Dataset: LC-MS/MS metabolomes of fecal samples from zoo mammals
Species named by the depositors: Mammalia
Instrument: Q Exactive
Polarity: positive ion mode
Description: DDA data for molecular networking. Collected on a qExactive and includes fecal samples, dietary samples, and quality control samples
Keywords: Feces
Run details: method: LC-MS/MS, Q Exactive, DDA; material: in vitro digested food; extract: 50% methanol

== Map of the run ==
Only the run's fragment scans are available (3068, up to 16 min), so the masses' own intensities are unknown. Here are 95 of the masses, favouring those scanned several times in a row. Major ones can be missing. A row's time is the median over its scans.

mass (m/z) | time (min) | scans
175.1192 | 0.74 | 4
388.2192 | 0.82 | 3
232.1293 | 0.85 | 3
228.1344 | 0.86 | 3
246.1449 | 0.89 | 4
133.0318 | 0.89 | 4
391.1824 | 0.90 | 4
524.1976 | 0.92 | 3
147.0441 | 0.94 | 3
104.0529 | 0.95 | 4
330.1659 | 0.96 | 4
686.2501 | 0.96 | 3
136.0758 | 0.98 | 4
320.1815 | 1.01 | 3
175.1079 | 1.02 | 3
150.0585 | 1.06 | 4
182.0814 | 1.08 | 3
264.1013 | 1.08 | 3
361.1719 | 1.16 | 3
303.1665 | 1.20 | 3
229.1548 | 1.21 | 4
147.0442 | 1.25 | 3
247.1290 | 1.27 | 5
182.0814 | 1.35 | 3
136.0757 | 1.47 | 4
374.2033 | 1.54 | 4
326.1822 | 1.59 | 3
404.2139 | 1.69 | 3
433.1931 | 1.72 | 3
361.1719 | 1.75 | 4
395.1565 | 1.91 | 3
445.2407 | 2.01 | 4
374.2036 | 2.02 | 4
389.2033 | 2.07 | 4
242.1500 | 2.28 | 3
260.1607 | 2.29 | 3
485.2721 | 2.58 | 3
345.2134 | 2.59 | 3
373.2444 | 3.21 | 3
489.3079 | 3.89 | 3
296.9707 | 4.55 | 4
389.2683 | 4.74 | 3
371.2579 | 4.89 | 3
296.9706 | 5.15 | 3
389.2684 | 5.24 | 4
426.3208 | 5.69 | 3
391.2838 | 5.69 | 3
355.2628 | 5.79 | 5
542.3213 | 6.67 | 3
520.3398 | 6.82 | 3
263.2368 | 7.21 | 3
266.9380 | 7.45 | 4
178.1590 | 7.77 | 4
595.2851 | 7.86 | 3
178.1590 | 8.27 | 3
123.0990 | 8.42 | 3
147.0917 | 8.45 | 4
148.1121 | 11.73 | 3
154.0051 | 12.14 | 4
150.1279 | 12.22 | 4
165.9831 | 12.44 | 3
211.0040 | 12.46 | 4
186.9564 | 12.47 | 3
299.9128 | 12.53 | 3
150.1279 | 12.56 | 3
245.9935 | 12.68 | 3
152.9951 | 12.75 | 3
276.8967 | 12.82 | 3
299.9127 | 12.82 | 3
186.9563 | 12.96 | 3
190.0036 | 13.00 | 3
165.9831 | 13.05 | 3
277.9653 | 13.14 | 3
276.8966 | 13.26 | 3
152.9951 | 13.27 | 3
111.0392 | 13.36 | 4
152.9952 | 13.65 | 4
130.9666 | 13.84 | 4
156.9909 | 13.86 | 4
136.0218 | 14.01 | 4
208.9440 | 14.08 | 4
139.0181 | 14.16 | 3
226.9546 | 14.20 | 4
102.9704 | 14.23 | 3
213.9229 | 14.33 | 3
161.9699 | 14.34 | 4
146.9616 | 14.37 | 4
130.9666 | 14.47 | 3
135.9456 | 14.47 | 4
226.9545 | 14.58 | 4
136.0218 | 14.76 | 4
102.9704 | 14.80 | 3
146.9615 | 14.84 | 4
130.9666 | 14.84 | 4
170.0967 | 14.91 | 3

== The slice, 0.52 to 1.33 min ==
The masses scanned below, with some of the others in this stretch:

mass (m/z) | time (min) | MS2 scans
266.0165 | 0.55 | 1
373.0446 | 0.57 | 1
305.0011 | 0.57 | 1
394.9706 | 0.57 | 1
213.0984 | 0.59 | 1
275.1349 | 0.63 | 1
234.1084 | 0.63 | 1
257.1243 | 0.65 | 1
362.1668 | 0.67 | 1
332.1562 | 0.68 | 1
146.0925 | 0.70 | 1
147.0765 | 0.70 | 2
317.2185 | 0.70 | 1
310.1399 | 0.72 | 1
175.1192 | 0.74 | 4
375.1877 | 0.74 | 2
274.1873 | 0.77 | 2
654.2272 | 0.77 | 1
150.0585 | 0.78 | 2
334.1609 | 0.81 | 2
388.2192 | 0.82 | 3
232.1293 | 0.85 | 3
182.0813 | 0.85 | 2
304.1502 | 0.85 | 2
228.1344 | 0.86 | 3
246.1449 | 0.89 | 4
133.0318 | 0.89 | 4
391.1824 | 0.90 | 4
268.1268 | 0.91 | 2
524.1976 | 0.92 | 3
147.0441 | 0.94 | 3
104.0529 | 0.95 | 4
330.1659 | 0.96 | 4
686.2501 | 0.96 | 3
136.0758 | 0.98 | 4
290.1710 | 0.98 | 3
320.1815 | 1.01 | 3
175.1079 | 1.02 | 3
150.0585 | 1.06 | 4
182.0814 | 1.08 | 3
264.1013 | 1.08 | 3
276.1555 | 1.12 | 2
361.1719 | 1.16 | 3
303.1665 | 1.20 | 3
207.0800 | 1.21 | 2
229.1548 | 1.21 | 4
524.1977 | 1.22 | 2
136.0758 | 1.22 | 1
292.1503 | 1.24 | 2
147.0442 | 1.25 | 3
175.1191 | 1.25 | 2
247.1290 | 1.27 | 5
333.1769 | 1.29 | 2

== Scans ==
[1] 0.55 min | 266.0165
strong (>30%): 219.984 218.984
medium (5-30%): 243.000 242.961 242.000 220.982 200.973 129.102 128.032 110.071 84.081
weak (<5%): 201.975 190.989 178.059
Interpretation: Reads as inorganic or metal-containing ion.

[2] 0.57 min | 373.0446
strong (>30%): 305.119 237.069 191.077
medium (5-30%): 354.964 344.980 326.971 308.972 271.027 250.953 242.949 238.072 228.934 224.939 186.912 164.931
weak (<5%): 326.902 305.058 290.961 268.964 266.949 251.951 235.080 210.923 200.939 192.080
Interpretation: Reads as inorganic or metal-containing ion.

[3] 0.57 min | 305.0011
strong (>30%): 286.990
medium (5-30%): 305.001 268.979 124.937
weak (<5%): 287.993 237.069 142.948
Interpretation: Neutral losses: H2O to 286.990, C6H12O6 to 124.937. Formula candidates: C15H7ClFO4+, score 0.33; C7H15O7P2S+, score 0.12. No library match.

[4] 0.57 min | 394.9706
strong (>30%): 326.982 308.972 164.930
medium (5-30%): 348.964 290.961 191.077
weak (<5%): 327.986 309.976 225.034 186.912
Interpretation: Reads as inorganic or metal-containing ion.

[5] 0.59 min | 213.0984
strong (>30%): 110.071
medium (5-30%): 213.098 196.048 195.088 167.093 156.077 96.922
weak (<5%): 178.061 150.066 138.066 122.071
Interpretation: Neutral losses: H2O to 195.088. Likely Gly-his, NCC(=O)NC(Cc1cnc[nH]1)C(=O)O or a close isomer (C8H12N4O3, [M+H]+). Likely class: Carboxylic acids and derivatives.

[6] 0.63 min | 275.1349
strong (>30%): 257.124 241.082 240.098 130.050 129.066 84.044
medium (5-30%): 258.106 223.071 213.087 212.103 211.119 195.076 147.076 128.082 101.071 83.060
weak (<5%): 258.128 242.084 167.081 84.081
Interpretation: Neutral losses: H2O to 257.124, H2O + NH3 to 240.098. Tentatively H-Gln-Gln-OH, NC(=O)CCC(N)C(=O)NC(CCC(N)=O)C(=O)O or a related isomer (C10H18N4O5, [M+H]+). Likely class: Carboxylic acids and derivatives.
Chance of each structure for C10H18N4O5 [M+H]+:
H-Gln-Gln-OH, NC(=O)CCC(N)C(=O)NC(CCC(N)=O)C(=O)O: 42%
something else: 58%

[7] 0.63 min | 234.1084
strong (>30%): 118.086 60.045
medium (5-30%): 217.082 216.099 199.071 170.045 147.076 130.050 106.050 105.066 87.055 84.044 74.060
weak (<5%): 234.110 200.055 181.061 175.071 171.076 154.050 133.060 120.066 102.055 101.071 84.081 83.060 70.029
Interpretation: Neutral losses: NH3 to 217.082, C5H7NO3 to 105.066. Tentatively Ser-Gln, NC(=O)CCC(NC(=O)C(N)CO)C(=O)O or a related isomer (C8H15N3O5, [M+H]+). Likely class: Carboxylic acids and derivatives.

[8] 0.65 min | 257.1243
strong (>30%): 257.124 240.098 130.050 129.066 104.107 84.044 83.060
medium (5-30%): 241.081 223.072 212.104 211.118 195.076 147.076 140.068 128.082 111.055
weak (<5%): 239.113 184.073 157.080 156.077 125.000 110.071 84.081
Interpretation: Comes out with scan 6, and together they fit one molecule, C10H18N4O5, as [M+H]+ there and [M+H-H2O]+ here. That would make the ion C10H17N4O4+.

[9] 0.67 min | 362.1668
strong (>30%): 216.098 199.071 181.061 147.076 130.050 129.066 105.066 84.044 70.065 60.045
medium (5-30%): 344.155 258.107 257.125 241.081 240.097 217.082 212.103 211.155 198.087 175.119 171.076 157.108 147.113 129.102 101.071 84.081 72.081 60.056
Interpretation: Neutral losses: H2O to 344.155. Ion C13H24N5O7+, likely [M+H]+ of C13H23N5O7; structure open.
Chance of each structure for C13H23N5O7 [M+H]+:
Ser-Gln-Gln, NC(=O)CCC(NC(=O)C(CCC(N)=O)NC(=O)C(N)CO)C(=O)O: 32%
Gln-Ser-Gln, NC(=O)CCC(N)C(=O)NC(CO)C(=O)NC(CCC(N)=O)C(=O)O: 9%
Asn-Thr-Gln, CC(O)C(NC(=O)C(N)CC(N)=O)C(=O)NC(CCC(N)=O)C(=O)O: 7%
something else: 52%

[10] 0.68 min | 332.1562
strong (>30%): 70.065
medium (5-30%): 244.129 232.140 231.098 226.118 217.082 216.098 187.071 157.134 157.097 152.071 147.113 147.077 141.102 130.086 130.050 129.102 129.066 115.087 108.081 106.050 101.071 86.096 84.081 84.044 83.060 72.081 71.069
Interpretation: Best ion formula, uncertain: C12H22N5O6+.

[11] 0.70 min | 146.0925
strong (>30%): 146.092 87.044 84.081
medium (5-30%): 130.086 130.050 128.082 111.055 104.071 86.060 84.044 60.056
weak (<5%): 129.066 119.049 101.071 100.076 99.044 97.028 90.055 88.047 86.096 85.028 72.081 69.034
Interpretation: Ion formula C5H12N3O2+; adduct and structure open. Likely class: Carboxylic acids and derivatives.

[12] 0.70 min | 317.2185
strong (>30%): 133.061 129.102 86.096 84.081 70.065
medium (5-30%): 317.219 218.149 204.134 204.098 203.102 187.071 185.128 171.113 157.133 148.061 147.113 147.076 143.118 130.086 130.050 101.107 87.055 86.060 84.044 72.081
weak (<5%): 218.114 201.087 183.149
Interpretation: Ion C14H29N4O4+, likely [M+H]+ of C14H28N4O4; structure open. Likely class: Polypeptides.

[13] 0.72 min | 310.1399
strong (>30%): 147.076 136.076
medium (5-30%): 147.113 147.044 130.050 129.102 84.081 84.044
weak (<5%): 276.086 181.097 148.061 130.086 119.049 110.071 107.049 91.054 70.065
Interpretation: Likely tyrosylglutamine, NC(=O)CCC(NC(=O)C(N)Cc1ccc(O)cc1)C(=O)O or a close isomer (C14H19N3O5, [M+H]+). Likely class: Carboxylic acids and derivatives.

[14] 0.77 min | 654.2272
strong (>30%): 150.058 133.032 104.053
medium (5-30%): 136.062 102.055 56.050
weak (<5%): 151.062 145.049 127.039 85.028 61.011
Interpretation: Small ions: 136.062 C5H6N5+, 102.055 C4H8NO2+, 56.050 C3H6N+. Formula: undetermined. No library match.

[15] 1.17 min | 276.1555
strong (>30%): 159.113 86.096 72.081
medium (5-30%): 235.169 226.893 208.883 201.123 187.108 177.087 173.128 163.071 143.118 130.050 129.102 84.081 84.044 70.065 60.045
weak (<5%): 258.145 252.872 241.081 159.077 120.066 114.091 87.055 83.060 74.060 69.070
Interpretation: Ion C11H22N3O5+, likely [M+H]+ of C11H21N3O5; structure open.

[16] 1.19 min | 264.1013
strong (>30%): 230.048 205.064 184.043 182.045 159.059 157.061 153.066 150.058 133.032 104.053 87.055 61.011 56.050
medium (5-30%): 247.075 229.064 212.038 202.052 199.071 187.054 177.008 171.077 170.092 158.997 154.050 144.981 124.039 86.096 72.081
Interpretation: Ion C9H18N3O4S+, likely [M+H]+ of C9H17N3O4S; structure open. Likely class: Carboxylic acids and derivatives.
Chance of each structure for C9H17N3O4S [M+H]+:
Asn-Met, CSCCC(NC(=O)C(N)CC(N)=O)C(=O)O: 47%
something else: 53%

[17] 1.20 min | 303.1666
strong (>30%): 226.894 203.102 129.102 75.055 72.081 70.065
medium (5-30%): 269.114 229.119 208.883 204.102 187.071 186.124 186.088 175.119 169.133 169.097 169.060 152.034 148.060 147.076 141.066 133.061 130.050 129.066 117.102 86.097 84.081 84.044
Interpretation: Ion C12H23N4O5+, likely [M+H]+ of C12H22N4O5; structure open.

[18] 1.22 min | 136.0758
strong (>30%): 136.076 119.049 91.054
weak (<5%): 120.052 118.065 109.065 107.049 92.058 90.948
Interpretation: Ion formula C8H10NO+; adduct and structure open. Possibly formed in the source.

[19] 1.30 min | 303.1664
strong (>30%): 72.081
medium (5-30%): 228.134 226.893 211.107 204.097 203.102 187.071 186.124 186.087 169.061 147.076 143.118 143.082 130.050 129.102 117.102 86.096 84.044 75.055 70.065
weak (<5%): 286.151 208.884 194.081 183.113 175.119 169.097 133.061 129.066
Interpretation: Ion C12H23N4O5+, likely [M+H]+ of C12H22N4O5; structure open.

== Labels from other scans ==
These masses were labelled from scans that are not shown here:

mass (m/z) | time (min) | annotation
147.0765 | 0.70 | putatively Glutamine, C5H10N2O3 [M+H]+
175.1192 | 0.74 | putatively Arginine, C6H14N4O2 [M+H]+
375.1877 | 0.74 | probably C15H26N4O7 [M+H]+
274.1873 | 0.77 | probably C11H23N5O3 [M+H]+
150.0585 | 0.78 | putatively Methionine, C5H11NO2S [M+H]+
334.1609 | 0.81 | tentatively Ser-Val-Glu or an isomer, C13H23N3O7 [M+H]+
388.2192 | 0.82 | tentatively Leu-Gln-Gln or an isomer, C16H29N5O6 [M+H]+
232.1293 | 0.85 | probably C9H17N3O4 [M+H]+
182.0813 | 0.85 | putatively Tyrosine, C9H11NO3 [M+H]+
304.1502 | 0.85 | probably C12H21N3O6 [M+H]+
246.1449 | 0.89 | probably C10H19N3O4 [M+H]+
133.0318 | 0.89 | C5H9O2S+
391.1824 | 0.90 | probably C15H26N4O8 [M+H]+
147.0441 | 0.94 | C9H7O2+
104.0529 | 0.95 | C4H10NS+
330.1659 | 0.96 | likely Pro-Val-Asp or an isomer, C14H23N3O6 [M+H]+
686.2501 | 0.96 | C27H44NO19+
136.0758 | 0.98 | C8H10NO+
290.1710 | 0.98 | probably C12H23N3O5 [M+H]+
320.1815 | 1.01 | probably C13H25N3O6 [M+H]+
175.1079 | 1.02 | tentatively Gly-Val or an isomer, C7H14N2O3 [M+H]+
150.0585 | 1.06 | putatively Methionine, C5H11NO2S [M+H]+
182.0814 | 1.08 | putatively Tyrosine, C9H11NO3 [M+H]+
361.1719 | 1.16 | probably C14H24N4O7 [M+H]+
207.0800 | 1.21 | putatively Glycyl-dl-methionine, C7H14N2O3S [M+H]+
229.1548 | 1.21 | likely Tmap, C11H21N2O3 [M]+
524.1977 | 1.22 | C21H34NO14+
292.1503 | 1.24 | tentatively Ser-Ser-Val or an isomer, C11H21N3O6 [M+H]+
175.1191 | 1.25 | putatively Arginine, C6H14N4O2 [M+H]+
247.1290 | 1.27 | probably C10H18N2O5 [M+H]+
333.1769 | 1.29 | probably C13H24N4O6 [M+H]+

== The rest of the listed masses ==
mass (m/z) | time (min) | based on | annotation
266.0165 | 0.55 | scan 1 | probably an inorganic or metal-containing ion
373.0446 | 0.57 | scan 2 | probably an inorganic or metal-containing ion
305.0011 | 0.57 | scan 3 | no label
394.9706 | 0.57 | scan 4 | probably an inorganic or metal-containing ion
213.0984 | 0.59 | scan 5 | likely Gly-his or an isomer, C8H12N4O3 [M+H]+
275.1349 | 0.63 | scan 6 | tentatively H-Gln-Gln-OH or an isomer, C10H18N4O5 [M+H]+
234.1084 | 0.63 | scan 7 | tentatively Ser-Gln or an isomer, C8H15N3O5 [M+H]+
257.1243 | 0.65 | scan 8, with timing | probably [M+H-H2O]+ of the molecule that gives 275.1349 (tentatively H-Gln-Gln-OH or an isomer)
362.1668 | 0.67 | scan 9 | probably C13H23N5O7 [M+H]+
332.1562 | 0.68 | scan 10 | tentatively C12H22N5O6+
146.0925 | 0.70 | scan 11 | C5H12N3O2+
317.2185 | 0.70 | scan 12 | probably C14H28N4O4 [M+H]+
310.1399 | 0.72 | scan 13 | likely tyrosylglutamine or an isomer, C14H19N3O5 [M+H]+
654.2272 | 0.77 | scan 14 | no label
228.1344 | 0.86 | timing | probably [M+H-H2O]+ of the molecule that gives 246.1449 (C10H19N3O4)
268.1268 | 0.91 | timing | probably [M+Na]+ of the molecule that gives 246.1449 (C10H19N3O4)
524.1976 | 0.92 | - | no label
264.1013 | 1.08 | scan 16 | probably C9H17N3O4S [M+H]+
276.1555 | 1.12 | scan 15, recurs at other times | probably C11H21N3O5 [M+H]+ (perhaps background, or a peak's tail)
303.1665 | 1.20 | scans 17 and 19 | probably C12H22N4O5 [M+H]+
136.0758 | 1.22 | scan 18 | C8H10NO+
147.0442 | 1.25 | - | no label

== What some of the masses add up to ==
- At 0.63 min, 2 masses probably come from one molecule, tentatively H-Gln-Gln-OH or an isomer (C10H18N4O5): 275.1349 [M+H]+ and 257.1243 [M+H-H2O]+.
- At 0.89 min, 3 masses probably come from one molecule, C10H19N3O4: 246.1449 [M+H]+, 268.1268 [M+Na]+ and 228.1344 [M+H-H2O]+.